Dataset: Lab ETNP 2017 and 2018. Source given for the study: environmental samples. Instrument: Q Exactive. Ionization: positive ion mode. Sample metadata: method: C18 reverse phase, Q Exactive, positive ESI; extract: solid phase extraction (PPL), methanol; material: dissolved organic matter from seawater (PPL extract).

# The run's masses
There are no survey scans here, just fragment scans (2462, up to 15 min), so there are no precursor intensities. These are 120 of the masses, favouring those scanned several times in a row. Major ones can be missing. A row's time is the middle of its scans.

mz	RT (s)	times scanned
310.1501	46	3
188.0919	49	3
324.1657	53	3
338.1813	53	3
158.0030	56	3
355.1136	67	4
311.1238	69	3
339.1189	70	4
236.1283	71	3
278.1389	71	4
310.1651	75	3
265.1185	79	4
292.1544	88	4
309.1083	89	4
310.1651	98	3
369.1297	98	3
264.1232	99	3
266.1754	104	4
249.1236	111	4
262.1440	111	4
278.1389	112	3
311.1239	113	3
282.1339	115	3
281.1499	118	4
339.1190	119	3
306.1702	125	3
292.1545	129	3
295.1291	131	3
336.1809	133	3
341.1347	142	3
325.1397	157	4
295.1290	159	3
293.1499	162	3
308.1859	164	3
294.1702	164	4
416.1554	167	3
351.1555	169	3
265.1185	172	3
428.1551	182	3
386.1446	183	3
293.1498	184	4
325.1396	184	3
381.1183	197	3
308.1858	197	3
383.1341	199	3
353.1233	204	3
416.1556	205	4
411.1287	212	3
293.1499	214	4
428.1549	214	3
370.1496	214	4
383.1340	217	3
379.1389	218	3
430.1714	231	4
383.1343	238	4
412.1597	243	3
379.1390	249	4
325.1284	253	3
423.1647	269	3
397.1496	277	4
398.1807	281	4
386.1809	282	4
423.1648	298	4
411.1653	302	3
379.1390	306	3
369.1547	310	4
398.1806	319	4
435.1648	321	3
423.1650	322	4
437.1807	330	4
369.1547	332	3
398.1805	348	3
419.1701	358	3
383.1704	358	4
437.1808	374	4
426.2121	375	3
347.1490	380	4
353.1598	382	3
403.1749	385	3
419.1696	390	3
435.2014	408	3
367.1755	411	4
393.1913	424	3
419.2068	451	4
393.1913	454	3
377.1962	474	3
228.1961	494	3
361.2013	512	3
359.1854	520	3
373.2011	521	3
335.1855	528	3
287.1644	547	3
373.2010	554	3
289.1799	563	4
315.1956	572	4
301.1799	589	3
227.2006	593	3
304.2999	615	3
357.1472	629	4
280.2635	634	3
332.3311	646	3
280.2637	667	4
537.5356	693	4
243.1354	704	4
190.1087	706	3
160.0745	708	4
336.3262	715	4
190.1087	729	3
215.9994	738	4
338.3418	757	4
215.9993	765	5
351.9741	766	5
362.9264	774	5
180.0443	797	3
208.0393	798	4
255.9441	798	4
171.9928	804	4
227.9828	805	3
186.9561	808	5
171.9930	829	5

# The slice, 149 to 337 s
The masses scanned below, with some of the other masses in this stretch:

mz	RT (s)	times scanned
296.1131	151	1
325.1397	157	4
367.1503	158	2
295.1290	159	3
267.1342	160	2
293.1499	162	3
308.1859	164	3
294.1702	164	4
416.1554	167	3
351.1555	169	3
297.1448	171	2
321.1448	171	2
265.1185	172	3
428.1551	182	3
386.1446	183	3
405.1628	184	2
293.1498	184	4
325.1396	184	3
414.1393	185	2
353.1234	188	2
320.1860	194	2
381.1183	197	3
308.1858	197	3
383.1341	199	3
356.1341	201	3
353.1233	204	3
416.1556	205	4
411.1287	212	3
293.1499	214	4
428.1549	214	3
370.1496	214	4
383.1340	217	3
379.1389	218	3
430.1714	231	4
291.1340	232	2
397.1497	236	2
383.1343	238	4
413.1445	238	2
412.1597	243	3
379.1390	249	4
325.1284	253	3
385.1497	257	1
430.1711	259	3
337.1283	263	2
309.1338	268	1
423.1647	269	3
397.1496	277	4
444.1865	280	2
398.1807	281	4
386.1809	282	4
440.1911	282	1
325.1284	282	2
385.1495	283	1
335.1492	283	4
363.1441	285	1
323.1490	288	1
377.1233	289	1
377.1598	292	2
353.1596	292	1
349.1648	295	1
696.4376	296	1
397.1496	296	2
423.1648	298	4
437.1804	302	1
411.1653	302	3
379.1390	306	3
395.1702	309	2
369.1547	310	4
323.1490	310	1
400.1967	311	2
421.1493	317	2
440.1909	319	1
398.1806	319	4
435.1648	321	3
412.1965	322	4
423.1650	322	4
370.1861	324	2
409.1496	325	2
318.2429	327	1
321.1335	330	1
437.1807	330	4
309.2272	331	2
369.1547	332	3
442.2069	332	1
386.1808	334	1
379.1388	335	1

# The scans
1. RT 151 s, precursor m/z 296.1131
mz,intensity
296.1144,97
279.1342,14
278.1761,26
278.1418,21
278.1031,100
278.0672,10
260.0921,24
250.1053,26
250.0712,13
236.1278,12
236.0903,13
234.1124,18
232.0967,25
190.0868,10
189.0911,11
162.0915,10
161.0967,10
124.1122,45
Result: The ion is C14H18NO6+. (p = 1.00).
Peak assignments:
  296.1144 = C14H18NO6+ (precursor)
  278.1031 = C14H16NO5+ (H2O lost)
  260.0921 = C14H14NO4+ (2 H2O lost)
  250.0712 = C12H12NO5+ (C2H6O lost)
  234.1124 = C13H16NO3+ (CH2O3 lost)
  232.0967 = C13H14NO3+ (CH2O2 + H2O lost)
  190.0868 = C11H12NO2+ (C3H6O4 lost)
  189.0911 = C12H13O2+ (C2H5NO4 lost)
  162.0915 = C10H12NO+ (C4H6O5 lost)
  161.0967 = C11H13O+ (C3H5NO5 lost)
  124.1122 = C8H14N+ (C6H4O6 lost)

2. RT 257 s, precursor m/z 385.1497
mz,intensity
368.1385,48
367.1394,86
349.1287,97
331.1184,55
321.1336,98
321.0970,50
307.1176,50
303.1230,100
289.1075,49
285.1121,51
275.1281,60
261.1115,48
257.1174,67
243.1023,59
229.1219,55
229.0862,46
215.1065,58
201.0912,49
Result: Likely formula C18H24O9 ([M+H]+, ion C18H25O9+). (p = 0.83).
Peak assignments:
  367.1394 = C18H23O8+ (H2O lost)
  349.1287 = C18H21O7+ (2 H2O lost)
  331.1184 = C18H19O6+ (3 H2O lost)
  321.1336 = C17H21O6+ (CH2O2 + H2O lost)
  321.0970 = C16H17O7+
  307.1176 = C16H19O6+ (C2H6O3 lost)
  303.1230 = C17H19O5+
  289.1075 = C16H17O5+
  285.1121 = C17H17O4+
  275.1281 = C16H19O4+ (C2H6O5 lost)
  261.1115 = C15H17O4+ (C3H8O5 lost)
  257.1174 = C16H17O3+
  243.1023 = C15H15O3+
  229.1219 = C15H17O2+ (C3H8O7 lost)
  215.1065 = C14H15O2+ (C4H10O7 lost)
  201.0912 = C13H13O2+ (C5H12O7 lost)

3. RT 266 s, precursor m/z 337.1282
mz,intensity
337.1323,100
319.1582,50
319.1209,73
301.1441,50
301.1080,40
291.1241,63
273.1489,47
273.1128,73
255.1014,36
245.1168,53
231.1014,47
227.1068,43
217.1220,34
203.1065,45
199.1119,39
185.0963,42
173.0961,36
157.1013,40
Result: Ion formula probably C17H21O7+. (p = 0.67).
Peak assignments:
  337.1323 = C17H21O7+ (precursor)
  301.1080 = C17H17O5+ (2 H2O lost)
  273.1128 = C16H17O4+ (CH2O2 + H2O lost)
  255.1014 = C16H15O3+
  245.1168 = C15H17O3+ (C2H4O4 lost)
  231.1014 = C14H15O3+ (C3H6O4 lost)
  227.1068 = C15H15O2+ (C2H6O5 lost)
  217.1220 = C14H17O2+ (C3H4O5 lost)
  203.1065 = C13H15O2+ (C4H6O5 lost)
  199.1119 = C14H15O+ (C3H6O6 lost)
  185.0963 = C13H13O+ (C4H8O6 lost)
  173.0961 = C12H13O+ (C5H8O6 lost)
  157.1013 = C12H13+ (C5H8O7 lost)

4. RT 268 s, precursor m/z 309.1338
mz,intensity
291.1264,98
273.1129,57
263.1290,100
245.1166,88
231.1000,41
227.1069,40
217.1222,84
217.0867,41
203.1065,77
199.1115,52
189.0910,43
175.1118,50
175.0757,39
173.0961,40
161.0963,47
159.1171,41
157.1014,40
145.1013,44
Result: Neutral losses: 2 H2O to 273.1129, CH2O2 to 263.1290. Fragments with one fitting formula: 159.1171 C12H15+, 157.1014 C12H13+, 145.1013 C11H13+. No confident formula. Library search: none.

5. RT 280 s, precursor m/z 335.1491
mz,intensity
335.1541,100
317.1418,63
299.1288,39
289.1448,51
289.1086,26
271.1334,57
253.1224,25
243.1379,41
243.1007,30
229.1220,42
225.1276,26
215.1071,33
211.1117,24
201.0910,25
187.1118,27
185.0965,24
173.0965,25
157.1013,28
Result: Neutral losses: 2 H2O to 299.1288, CH2O2 to 289.1448, C2H6O to 289.1086, CH2O2 + H2O to 271.1334. Fragments with one fitting formula: 157.1013 C12H13+. No confident formula. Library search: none.

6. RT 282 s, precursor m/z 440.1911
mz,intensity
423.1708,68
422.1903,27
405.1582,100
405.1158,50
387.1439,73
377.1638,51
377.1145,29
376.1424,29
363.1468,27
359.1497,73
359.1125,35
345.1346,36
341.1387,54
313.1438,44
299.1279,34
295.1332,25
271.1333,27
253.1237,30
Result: Ion formula probably C21H30NO9+. Another ion of the same compound would help confirm this. (p = 0.54).
Peak assignments:
  387.1439 = C21H23O7+ (2 H2O + NH3 lost)
  359.1497 = C20H23O6+
  359.1125 = C19H19O7+
  345.1346 = C19H21O6+
  341.1387 = C20H21O5+
  313.1438 = C19H21O4+
  299.1279 = C18H19O4+
  295.1332 = C19H19O3+
  271.1333 = C17H19O3+ (C4H11NO6 lost)

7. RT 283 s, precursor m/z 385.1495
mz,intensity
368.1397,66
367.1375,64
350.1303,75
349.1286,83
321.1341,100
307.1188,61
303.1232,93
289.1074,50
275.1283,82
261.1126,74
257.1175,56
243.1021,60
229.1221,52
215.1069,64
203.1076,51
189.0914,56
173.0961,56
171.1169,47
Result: Likely formula C18H24O9 ([M+H]+, ion C18H25O9+). (p = 0.82).
Peak assignments:
  349.1286 = C18H21O7+ (2 H2O lost)
  321.1341 = C17H21O6+ (CH2O2 + H2O lost)
  307.1188 = C16H19O6+ (C2H6O3 lost)
  303.1232 = C17H19O5+
  289.1074 = C16H17O5+
  275.1283 = C16H19O4+ (C2H6O5 lost)
  261.1126 = C15H17O4+ (C3H8O5 lost)
  257.1175 = C16H17O3+
  243.1021 = C15H15O3+
  229.1221 = C15H17O2+ (C3H8O7 lost)
  215.1069 = C14H15O2+ (C4H10O7 lost)
  203.1076 = C13H15O2+ (C5H10O7 lost)
  189.0914 = C12H13O2+ (C6H12O7 lost)
  173.0961 = C12H13O+
  171.1169 = C13H15+

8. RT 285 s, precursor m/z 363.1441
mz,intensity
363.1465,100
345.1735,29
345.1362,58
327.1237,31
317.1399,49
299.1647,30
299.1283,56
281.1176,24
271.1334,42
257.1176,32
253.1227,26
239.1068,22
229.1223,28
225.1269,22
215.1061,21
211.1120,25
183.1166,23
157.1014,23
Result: Neutral losses: 2 H2O to 327.1237, CH2O2 to 317.1399, CH2O2 + H2O to 299.1283. Fragments with one fitting formula: 157.1014 C12H13+. No confident formula. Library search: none.

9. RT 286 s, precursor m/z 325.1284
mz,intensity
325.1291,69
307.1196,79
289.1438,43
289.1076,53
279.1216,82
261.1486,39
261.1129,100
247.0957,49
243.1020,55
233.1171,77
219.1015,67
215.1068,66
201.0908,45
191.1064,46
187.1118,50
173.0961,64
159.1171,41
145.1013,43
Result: Likely formula C16H20O7 ([M+H]+, ion C16H21O7+). (p = 0.86).
Peak assignments:
  325.1291 = C16H21O7+ (precursor)
  289.1076 = C16H17O5+ (2 H2O lost)
  261.1129 = C15H17O4+ (CH2O2 + H2O lost)
  243.1020 = C15H15O3+
  233.1171 = C14H17O3+ (C2H4O4 lost)
  219.1015 = C13H15O3+ (C3H6O4 lost)
  215.1068 = C14H15O2+ (C2H6O5 lost)
  201.0908 = C13H13O2+ (C3H8O5 lost)
  191.1064 = C12H15O2+ (C4H6O5 lost)
  187.1118 = C13H15O+ (C3H6O6 lost)
  173.0961 = C12H13O+ (C4H8O6 lost)
  159.1171 = C12H15+ (C4H6O7 lost)
  145.1013 = C11H13+ (C5H8O7 lost)

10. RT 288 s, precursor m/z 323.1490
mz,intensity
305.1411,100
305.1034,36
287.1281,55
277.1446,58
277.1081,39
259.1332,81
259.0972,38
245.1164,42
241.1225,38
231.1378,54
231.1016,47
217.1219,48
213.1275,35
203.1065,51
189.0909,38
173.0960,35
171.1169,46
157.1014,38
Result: Neutral losses: 2 H2O to 287.1281, CH2O2 to 277.1446, C2H6O to 277.1081, CH2O2 + H2O to 259.1332. Fragments with one fitting formula: 171.1169 C13H15+, 157.1014 C12H13+. No confident formula. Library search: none.

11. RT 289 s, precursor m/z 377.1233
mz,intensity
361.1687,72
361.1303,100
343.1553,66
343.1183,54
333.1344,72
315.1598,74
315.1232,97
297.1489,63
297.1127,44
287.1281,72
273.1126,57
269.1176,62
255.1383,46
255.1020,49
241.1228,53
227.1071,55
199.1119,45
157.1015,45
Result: Ion formula probably C19H21O8+. Another ion of the same compound would help confirm this. (p = 0.89).
Peak assignments:
  333.1344 = C18H21O6+ (CO2 lost)
  315.1232 = C18H19O5+ (CH2O3 lost)
  297.1127 = C18H17O4+ (CH4O4 lost)
  287.1281 = C17H19O4+ (C2H2O4 lost)
  273.1126 = C16H17O4+ (C3H4O4 lost)
  269.1176 = C17H17O3+ (C2H4O5 lost)
  255.1383 = C17H19O2+ (C2H2O6 lost)
  255.1020 = C16H15O3+ (C3H6O5 lost)
  241.1228 = C16H17O2+ (C3H4O6 lost)
  227.1071 = C15H15O2+ (C4H6O6 lost)
  199.1119 = C14H15O+ (C5H6O7 lost)
  157.1015 = C12H13+

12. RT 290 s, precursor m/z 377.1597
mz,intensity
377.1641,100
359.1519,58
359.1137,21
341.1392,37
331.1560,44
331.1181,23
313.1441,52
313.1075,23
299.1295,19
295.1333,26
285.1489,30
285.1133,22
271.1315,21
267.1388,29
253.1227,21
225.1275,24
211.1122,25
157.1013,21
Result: Neutral losses: 2 H2O to 341.1392, C2H6O to 331.1181, CH2O2 + H2O to 313.1441. Fragments with one fitting formula: 157.1013 C12H13+. No confident formula. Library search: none.

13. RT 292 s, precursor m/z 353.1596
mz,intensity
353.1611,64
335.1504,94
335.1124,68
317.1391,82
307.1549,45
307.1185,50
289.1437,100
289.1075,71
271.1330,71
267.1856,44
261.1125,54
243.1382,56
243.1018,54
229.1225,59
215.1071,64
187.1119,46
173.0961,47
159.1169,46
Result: Likely formula C18H24O7 ([M+H]+, ion C18H25O7+). (p = 0.83).
Peak assignments:
  353.1611 = C18H25O7+ (precursor)
  317.1391 = C18H21O5+ (2 H2O lost)
  307.1549 = C17H23O5+ (CH2O2 lost)
  307.1185 = C16H19O6+ (C2H6O lost)
  289.1437 = C17H21O4+ (CH2O2 + H2O lost)
  289.1075 = C16H17O5+
  271.1330 = C17H19O3+
  261.1125 = C15H17O4+ (C3H8O3 lost)
  243.1382 = C16H19O2+ (C2H6O5 lost)
  243.1018 = C15H15O3+
  229.1225 = C15H17O2+ (C3H8O5 lost)
  215.1071 = C14H15O2+ (C4H10O5 lost)
  187.1119 = C13H15O+ (C5H10O6 lost)
  173.0961 = C12H13O+ (C6H12O6 lost)
  159.1169 = C12H15+ (C6H10O7 lost)
Candidates for C18H24O7 [M+H]+, with the chance of each:
  CC1C(=O)OC2CC34C5CC(C(C)(C)C)C3C(O)OC4(C(=O)O5)C21O: 0.06
  CC(O)C1OC(=O)CC2C1CC1OC(=O)C3(C)C(O)C4OC4C2(C)C13 (in silico): 0.05
  other: 0.89

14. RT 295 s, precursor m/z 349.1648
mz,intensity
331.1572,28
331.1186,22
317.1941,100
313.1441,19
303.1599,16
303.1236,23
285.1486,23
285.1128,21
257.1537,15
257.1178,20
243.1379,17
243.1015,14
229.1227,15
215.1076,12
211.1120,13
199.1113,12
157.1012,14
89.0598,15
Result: Likely formula C19H24O6 ([M+H]+, ion C19H25O6+). (p = 0.88).
Peak assignments:
  313.1441 = C19H21O4+ (2 H2O lost)
  303.1599 = C18H23O4+ (CH2O2 lost)
  303.1236 = C17H19O5+ (C2H6O lost)
  285.1486 = C18H21O3+ (CH2O2 + H2O lost)
  285.1128 = C17H17O4+
  257.1537 = C17H21O2+ (C2H4O4 lost)
  257.1178 = C16H17O3+ (C3H8O3 lost)
  243.1379 = C16H19O2+ (C3H6O4 lost)
  243.1015 = C15H15O3+ (C4H10O3 lost)
  229.1227 = C15H17O2+ (C4H8O4 lost)
  215.1076 = C14H15O2+ (C5H10O4 lost)
  211.1120 = C15H15O+ (C4H10O5 lost)
  199.1113 = C14H15O+ (C5H10O5 lost)
  157.1012 = C12H13+ (C7H12O6 lost)
  89.0598 = C4H9O2+

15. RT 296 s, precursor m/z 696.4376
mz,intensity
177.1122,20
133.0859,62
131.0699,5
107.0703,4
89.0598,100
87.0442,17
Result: [M+NH4]+ of C30H62O16, probably HO-PEG15-OH, OCCOCCOCCOCCOCCOCCOCCOCCOCCOCCOCCOCCOCCOCCOCCO. (p = 0.89).
Peak assignments:
  177.1122 = C8H17O4+ (piece *CCOCCOCCOCCO)
  133.0859 = C6H13O3+ (piece *CCOCCOCCO)
  131.0699 = C6H11O3+
  107.0703 = C4H11O3+ (piece *OCCOCCO)
  89.0598 = C4H9O2+ (piece *CCOCCO)
  87.0442 = C4H7O2+
Candidates for C30H62O16 [M+NH4]+, with the chance of each:
  HO-PEG15-OH, OCCOCCOCCOCCOCCOCCOCCOCCOCCOCCOCCOCCOCCOCCOCCO: 0.89
  other: 0.11

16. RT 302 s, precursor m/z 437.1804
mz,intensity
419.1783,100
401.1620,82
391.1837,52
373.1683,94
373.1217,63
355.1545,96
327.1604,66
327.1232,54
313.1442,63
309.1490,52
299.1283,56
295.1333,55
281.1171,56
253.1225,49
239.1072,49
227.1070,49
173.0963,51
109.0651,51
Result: Likely formula C22H28O9 ([M+H]+, ion C22H29O9+). (p = 0.85).
Peak assignments:
  355.1545 = C21H23O5+
  327.1604 = C20H23O4+ (C2H6O5 lost)
  327.1232 = C19H19O5+
  313.1442 = C19H21O4+ (C3H8O5 lost)
  309.1490 = C20H21O3+
  299.1283 = C18H19O4+ (C4H10O5 lost)
  295.1333 = C19H19O3+
  253.1225 = C17H17O2+ (C5H12O7 lost)
  239.1072 = C16H15O2+ (C6H14O7 lost)
  227.1070 = C15H15O2+
  173.0963 = C12H13O+
  109.0651 = C7H9O+

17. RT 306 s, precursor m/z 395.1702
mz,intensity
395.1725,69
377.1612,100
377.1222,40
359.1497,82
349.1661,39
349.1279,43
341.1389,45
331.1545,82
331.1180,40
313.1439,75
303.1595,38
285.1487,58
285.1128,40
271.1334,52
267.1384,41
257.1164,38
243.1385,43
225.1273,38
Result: Likely formula C20H26O8 ([M+H]+, ion C20H27O8+). (p = 0.97).
Peak assignments:
  395.1725 = C20H27O8+ (precursor)
  359.1497 = C20H23O6+ (2 H2O lost)
  349.1279 = C18H21O7+ (C2H6O lost)
  341.1389 = C20H21O5+ (3 H2O lost)
  331.1545 = C19H23O5+ (CH2O2 + H2O lost)
  331.1180 = C18H19O6+
  313.1439 = C19H21O4+
  303.1595 = C18H23O4+ (C2H4O4 lost)
  285.1487 = C18H21O3+ (C2H6O5 lost)
  285.1128 = C17H17O4+
  271.1334 = C17H19O3+ (C3H8O5 lost)
  267.1384 = C18H19O2+
  243.1385 = C16H19O2+ (C4H8O6 lost)
  225.1273 = C16H17O+ (C4H10O7 lost)

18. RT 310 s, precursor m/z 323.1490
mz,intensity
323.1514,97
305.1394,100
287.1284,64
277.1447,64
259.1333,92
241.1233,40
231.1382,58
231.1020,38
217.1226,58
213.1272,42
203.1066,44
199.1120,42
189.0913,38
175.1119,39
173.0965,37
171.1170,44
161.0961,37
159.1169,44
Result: Neutral losses: H2O to 305.1394, 2 H2O to 287.1284, CH2O2 to 277.1447, CH2O2 + H2O to 259.1333. Fragments with one fitting formula: 171.1170 C13H15+, 159.1169 C12H15+. No confident formula. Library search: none.

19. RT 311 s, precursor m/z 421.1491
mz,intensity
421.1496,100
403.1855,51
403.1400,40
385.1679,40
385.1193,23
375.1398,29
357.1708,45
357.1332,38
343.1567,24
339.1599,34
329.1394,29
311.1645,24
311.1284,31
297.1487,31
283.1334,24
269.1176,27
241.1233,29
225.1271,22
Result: The ion is C21H25O9+. This scan alone may not settle the call. (p = 0.90).
Peak assignments:
  421.1496 = C21H25O9+ (precursor)
  403.1400 = C21H23O8+ (H2O lost)
  357.1332 = C20H21O6+ (CH2O2 + H2O lost)
  329.1394 = C19H21O5+ (C2H4O4 lost)
  311.1284 = C19H19O4+ (C2H6O5 lost)
  297.1487 = C19H21O3+ (C2H4O6 lost)
  283.1334 = C18H19O3+ (C3H6O6 lost)
  269.1176 = C17H17O3+ (C4H8O6 lost)
  241.1233 = C16H17O2+ (C5H8O7 lost)
  225.1271 = C16H17O+ (C5H8O8 lost)

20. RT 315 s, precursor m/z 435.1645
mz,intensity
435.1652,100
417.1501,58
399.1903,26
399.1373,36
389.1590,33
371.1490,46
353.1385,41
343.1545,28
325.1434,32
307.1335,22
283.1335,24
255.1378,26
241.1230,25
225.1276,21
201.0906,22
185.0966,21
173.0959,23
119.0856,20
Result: Ion formula probably C22H27O9+. (p = 0.75).
Peak assignments:
  435.1652 = C22H27O9+ (precursor)
  389.1590 = C21H25O7+ (CH2O2 lost)
  371.1490 = C21H23O6+ (CH2O2 + H2O lost)
  353.1385 = C21H21O5+
  343.1545 = C20H23O5+ (C2H4O4 lost)
  325.1434 = C20H21O4+ (C2H6O5 lost)
  307.1335 = C20H19O3+
  283.1335 = C18H19O3+ (C4H8O6 lost)
  255.1378 = C17H19O2+ (C5H8O7 lost)
  241.1230 = C16H17O2+ (C6H10O7 lost)
  225.1276 = C16H17O+
  201.0906 = C13H13O2+
  185.0966 = C13H13O+
  173.0959 = C12H13O+
  119.0856 = C9H11+

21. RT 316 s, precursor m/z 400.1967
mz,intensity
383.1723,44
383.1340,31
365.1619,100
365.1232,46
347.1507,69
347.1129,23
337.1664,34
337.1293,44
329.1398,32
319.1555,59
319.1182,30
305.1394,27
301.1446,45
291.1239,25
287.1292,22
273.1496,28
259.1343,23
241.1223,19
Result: Likely formula C19H26O8 ([M+NH4]+, ion C19H30NO8+).

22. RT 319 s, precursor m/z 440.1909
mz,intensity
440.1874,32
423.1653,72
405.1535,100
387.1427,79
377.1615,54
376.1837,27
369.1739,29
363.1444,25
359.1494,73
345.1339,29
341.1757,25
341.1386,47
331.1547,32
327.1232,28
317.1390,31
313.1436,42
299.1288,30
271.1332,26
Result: The ion is C21H30NO9+. (p = 1.00).
Peak assignments:
  440.1874 = C21H30NO9+ (precursor)
  423.1653 = C21H27O9+ (NH3 lost)
  363.1444 = C19H23O7+ (C2H7NO2 lost)
  359.1494 = C20H23O6+
  345.1339 = C19H21O6+
  341.1386 = C20H21O5+
  331.1547 = C19H23O5+ (C2H7NO4 lost)
  327.1232 = C19H19O5+
  317.1390 = C18H21O5+ (C3H9NO4 lost)
  313.1436 = C19H21O4+
  299.1288 = C18H19O4+
  271.1332 = C17H19O3+ (C4H11NO6 lost)

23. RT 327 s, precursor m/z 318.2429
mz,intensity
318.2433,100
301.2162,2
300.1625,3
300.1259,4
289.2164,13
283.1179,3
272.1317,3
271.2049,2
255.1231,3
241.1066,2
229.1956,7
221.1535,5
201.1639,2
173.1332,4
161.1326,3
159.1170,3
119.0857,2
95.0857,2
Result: Likely formula C20H31NO2 ([M+H]+, ion C20H32NO2+). (p = 0.79).
Peak assignments:
  318.2433 = C20H32NO2+ (precursor)
  301.2162 = C20H29O2+ (NH3 lost)
  289.2164 = C19H29O2+ (CH3N lost)
  229.1956 = C17H25+ (C3H7NO2 lost)
  221.1535 = C14H21O2+ (C6H11N lost)
  201.1639 = C15H21+ (C5H11NO2 lost)
  173.1332 = C13H17+ (C7H15NO2 lost)
  161.1326 = C12H17+ (C8H15NO2 lost)
  159.1170 = C12H15+ (C8H17NO2 lost)
  119.0857 = C9H11+ (C11H21NO2 lost)
  95.0857 = C7H11+

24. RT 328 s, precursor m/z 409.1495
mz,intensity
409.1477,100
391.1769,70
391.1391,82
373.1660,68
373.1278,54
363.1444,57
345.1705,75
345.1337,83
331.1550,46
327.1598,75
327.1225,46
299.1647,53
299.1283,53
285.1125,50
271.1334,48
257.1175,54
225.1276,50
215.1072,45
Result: [M+H]+ of C20H24O9; a weak lead is Eurycomanone, C=C1C(O)C2(O)OCC34C(CC5C(C)=CC(=O)C(O)C5(C)C23)OC(=O)C(O)C14O or something close to it. (p = 0.56).
Peak assignments:
  409.1477 = C20H25O9+ (precursor)
  391.1391 = C20H23O8+ (H2O lost)
  373.1278 = C20H21O7+ (2 H2O lost)
  363.1444 = C19H23O7+ (CH2O2 lost)
  345.1337 = C19H21O6+ (CH2O2 + H2O lost)
  331.1550 = C19H23O5+ (CH2O4 lost)
  327.1225 = C19H19O5+
  299.1283 = C18H19O4+ (C2H6O5 lost)
  285.1125 = C17H17O4+ (C3H8O5 lost)
  271.1334 = C17H19O3+ (C3H6O6 lost)
  257.1175 = C16H17O3+ (C4H8O6 lost)
  225.1276 = C16H17O+ (C4H8O8 lost)
  215.1072 = C14H15O2+ (C6H10O7 lost)
Candidates for C20H24O9 [M+H]+, with the chance of each:
  Eurycomanone, C=C1C(O)C2(O)OCC34C(CC5C(C)=CC(=O)C(O)C5(C)C23)OC(=O)C(O)C14O: 0.16
  CC1C(=O)OC2C(O)C34C5CC(C(C)(C)C)C36CC(=O)OC6OC4(C(=O)O5)C12O: 0.07
  CC1=CC(=O)C(O)C2(C)C1CC1OC(=O)C(O)C3(O)C(C)C4(O)C(=O)OCC13C42: 0.04
  other: 0.73

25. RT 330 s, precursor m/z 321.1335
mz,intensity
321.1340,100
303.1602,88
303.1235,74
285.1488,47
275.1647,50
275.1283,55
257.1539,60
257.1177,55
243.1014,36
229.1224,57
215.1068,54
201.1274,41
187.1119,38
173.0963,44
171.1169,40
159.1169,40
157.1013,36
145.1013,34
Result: Likely formula C17H20O6 ([M+H]+, ion C17H21O6+). (p = 0.89).
Peak assignments:
  321.1340 = C17H21O6+ (precursor)
  303.1235 = C17H19O5+ (H2O lost)
  275.1283 = C16H19O4+ (CH2O2 lost)
  257.1177 = C16H17O3+ (CH2O2 + H2O lost)
  243.1014 = C15H15O3+ (C2H6O3 lost)
  229.1224 = C15H17O2+ (C2H4O4 lost)
  215.1068 = C14H15O2+ (C3H6O4 lost)
  201.1274 = C14H17O+ (C3H4O5 lost)
  187.1119 = C13H15O+ (C4H6O5 lost)
  173.0963 = C12H13O+ (C5H8O5 lost)
  171.1169 = C13H15+ (C4H6O6 lost)
  159.1169 = C12H15+ (C5H6O6 lost)
  157.1013 = C12H13+ (C5H8O6 lost)
  145.1013 = C11H13+ (C6H8O6 lost)

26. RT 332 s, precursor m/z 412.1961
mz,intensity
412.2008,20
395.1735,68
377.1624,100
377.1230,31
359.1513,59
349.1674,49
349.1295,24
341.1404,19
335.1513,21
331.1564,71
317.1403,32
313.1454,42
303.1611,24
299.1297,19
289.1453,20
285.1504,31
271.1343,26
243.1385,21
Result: The ion is C20H30NO8+. This scan alone may not settle the call.

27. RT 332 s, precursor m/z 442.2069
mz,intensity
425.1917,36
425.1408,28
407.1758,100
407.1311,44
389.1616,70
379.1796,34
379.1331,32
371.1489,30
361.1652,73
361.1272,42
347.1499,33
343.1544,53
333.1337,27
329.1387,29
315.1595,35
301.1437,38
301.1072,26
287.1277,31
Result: Likely formula C21H28O9 ([M+NH4]+, ion C21H32NO9+).

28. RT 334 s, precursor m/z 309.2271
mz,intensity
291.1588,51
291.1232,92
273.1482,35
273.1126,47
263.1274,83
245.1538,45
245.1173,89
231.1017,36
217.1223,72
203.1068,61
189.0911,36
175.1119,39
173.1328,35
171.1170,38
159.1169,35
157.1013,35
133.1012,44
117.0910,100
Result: Likely formula C15H32O6 ([M+H]+, ion C15H33O6+). Some main peaks are unassigned, so the spectrum may be mixed.

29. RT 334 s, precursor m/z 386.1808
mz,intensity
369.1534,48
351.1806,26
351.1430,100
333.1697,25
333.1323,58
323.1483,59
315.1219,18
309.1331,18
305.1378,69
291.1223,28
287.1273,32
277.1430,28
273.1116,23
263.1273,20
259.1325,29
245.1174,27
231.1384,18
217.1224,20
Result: Likely formula C18H24O8 ([M+NH4]+, ion C18H28NO8+). (p = 0.99).
Peak assignments:
  323.1483 = C17H23O6+ (CH5NO2 lost)
  309.1331 = C16H21O6+ (C2H7NO2 lost)
  305.1378 = C17H21O5+
  291.1223 = C16H19O5+
  287.1273 = C17H19O4+
  277.1430 = C16H21O4+ (C2H7NO4 lost)
  273.1116 = C16H17O4+
  263.1273 = C15H19O4+ (C3H9NO4 lost)
  259.1325 = C16H19O3+
  245.1174 = C15H17O3+
  231.1384 = C15H19O2+ (C3H9NO6 lost)
  217.1224 = C14H17O2+ (C4H11NO6 lost)

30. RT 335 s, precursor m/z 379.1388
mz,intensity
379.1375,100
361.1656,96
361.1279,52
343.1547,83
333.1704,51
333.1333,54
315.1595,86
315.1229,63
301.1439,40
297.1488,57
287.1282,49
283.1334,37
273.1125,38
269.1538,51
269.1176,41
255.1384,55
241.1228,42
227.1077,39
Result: The ion is C19H23O8+. (p = 0.98).
Peak assignments:
  379.1375 = C19H23O8+ (precursor)
  361.1279 = C19H21O7+ (H2O lost)
  333.1333 = C18H21O6+ (CH2O2 lost)
  315.1229 = C18H19O5+ (CH2O2 + H2O lost)
  301.1439 = C18H21O4+ (CH2O4 lost)
  287.1282 = C17H19O4+ (C2H4O4 lost)
  283.1334 = C18H19O3+ (CH4O5 lost)
  273.1125 = C16H17O4+ (C3H6O4 lost)
  269.1176 = C17H17O3+ (C2H6O5 lost)
  255.1384 = C17H19O2+ (C2H4O6 lost)
  241.1228 = C16H17O2+ (C3H6O6 lost)
  227.1077 = C15H15O2+ (C4H8O6 lost)

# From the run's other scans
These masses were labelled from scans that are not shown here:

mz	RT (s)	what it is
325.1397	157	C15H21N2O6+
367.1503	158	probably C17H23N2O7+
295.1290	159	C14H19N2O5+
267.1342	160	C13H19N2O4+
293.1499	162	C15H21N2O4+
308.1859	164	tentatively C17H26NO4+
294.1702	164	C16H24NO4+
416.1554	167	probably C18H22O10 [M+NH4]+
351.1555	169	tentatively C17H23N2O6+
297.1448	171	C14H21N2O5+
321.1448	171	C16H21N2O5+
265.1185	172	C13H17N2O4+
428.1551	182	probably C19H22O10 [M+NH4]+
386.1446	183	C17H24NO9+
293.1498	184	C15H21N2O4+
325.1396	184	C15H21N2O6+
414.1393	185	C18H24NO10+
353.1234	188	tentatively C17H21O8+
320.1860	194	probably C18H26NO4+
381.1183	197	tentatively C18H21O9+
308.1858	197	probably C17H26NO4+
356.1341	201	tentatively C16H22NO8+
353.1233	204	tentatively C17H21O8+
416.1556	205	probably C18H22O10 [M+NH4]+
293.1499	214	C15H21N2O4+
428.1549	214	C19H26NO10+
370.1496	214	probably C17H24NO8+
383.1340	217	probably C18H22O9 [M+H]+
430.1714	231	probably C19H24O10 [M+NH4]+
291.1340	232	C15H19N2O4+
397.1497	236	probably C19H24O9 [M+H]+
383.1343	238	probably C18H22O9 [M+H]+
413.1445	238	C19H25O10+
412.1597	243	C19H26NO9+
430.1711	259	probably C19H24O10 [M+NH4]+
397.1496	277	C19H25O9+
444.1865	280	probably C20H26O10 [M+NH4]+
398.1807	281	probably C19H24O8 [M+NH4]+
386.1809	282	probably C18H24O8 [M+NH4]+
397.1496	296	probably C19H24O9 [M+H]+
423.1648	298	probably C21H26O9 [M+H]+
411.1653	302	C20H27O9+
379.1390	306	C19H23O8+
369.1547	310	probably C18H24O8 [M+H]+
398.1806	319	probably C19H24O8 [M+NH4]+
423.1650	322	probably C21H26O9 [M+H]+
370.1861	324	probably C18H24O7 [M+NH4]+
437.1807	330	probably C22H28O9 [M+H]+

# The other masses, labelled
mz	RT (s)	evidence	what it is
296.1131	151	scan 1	C14H18NO6+
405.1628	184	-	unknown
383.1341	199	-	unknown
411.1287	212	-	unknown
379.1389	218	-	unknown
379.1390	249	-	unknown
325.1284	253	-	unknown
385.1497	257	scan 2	probably C18H24O9 [M+H]+
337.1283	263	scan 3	tentatively C17H21O7+
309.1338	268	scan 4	unknown
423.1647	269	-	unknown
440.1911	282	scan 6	tentatively C21H30NO9+
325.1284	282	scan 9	probably C16H20O7 [M+H]+
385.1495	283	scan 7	probably C18H24O9 [M+H]+
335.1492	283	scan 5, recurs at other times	unknown (perhaps background, or a peak's tail)
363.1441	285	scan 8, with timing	probably [M+H-H2O]+ of the molecule that gives 398.1807 (C19H24O8)
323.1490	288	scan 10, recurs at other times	unknown (perhaps background, or a peak's tail)
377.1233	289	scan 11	tentatively C19H21O8+
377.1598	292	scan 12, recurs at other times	unknown (perhaps background, or a peak's tail)
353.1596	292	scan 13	probably C18H24O7 [M+H]+
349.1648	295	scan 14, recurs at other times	probably C19H24O6 [M+H]+ (perhaps background, or a peak's tail)
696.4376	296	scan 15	likely HO-PEG15-OH, C30H62O16 [M+NH4]+, usually a lab contaminant
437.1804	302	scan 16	probably C22H28O9 [M+H]+
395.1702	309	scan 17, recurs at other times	probably C20H26O8 [M+H]+ (perhaps background, or a peak's tail)
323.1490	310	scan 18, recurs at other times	unknown (perhaps background, or a peak's tail)
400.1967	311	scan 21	probably C19H26O8 [M+NH4]+
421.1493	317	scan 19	probably C21H25O9+
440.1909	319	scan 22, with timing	probably [M+NH4]+ of the molecule that gives 423.1650 (C21H26O9)
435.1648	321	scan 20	tentatively C22H27O9+
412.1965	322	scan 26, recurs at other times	probably C20H30NO8+ (perhaps background, or a peak's tail)
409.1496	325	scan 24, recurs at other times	tentatively Eurycomanone or an isomer, C20H24O9 [M+H]+ (perhaps background, or a peak's tail)
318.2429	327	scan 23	probably C20H31NO2 [M+H]+
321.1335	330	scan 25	probably C17H20O6 [M+H]+
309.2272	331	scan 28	probably C15H32O6 [M+H]+ (the spectrum may be mixed)
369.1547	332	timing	probably [M+H]+ of the molecule that gives 386.1808 (C18H24O8)
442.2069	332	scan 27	probably C21H28O9 [M+NH4]+
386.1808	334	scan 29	probably C18H24O8 [M+NH4]+
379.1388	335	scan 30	C19H23O8+

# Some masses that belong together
- At 281 s, 2 masses probably come from one molecule, C19H24O8: 398.1807 [M+NH4]+ and 363.1441 [M+H-H2O]+.
- At 322 s, 2 masses probably come from one molecule, C21H26O9: 423.1650 [M+H]+ and 440.1909 [M+NH4]+.
- At 334 s, 2 masses probably come from one molecule, C18H24O8: 386.1808 [M+NH4]+ and 369.1547 [M+H]+.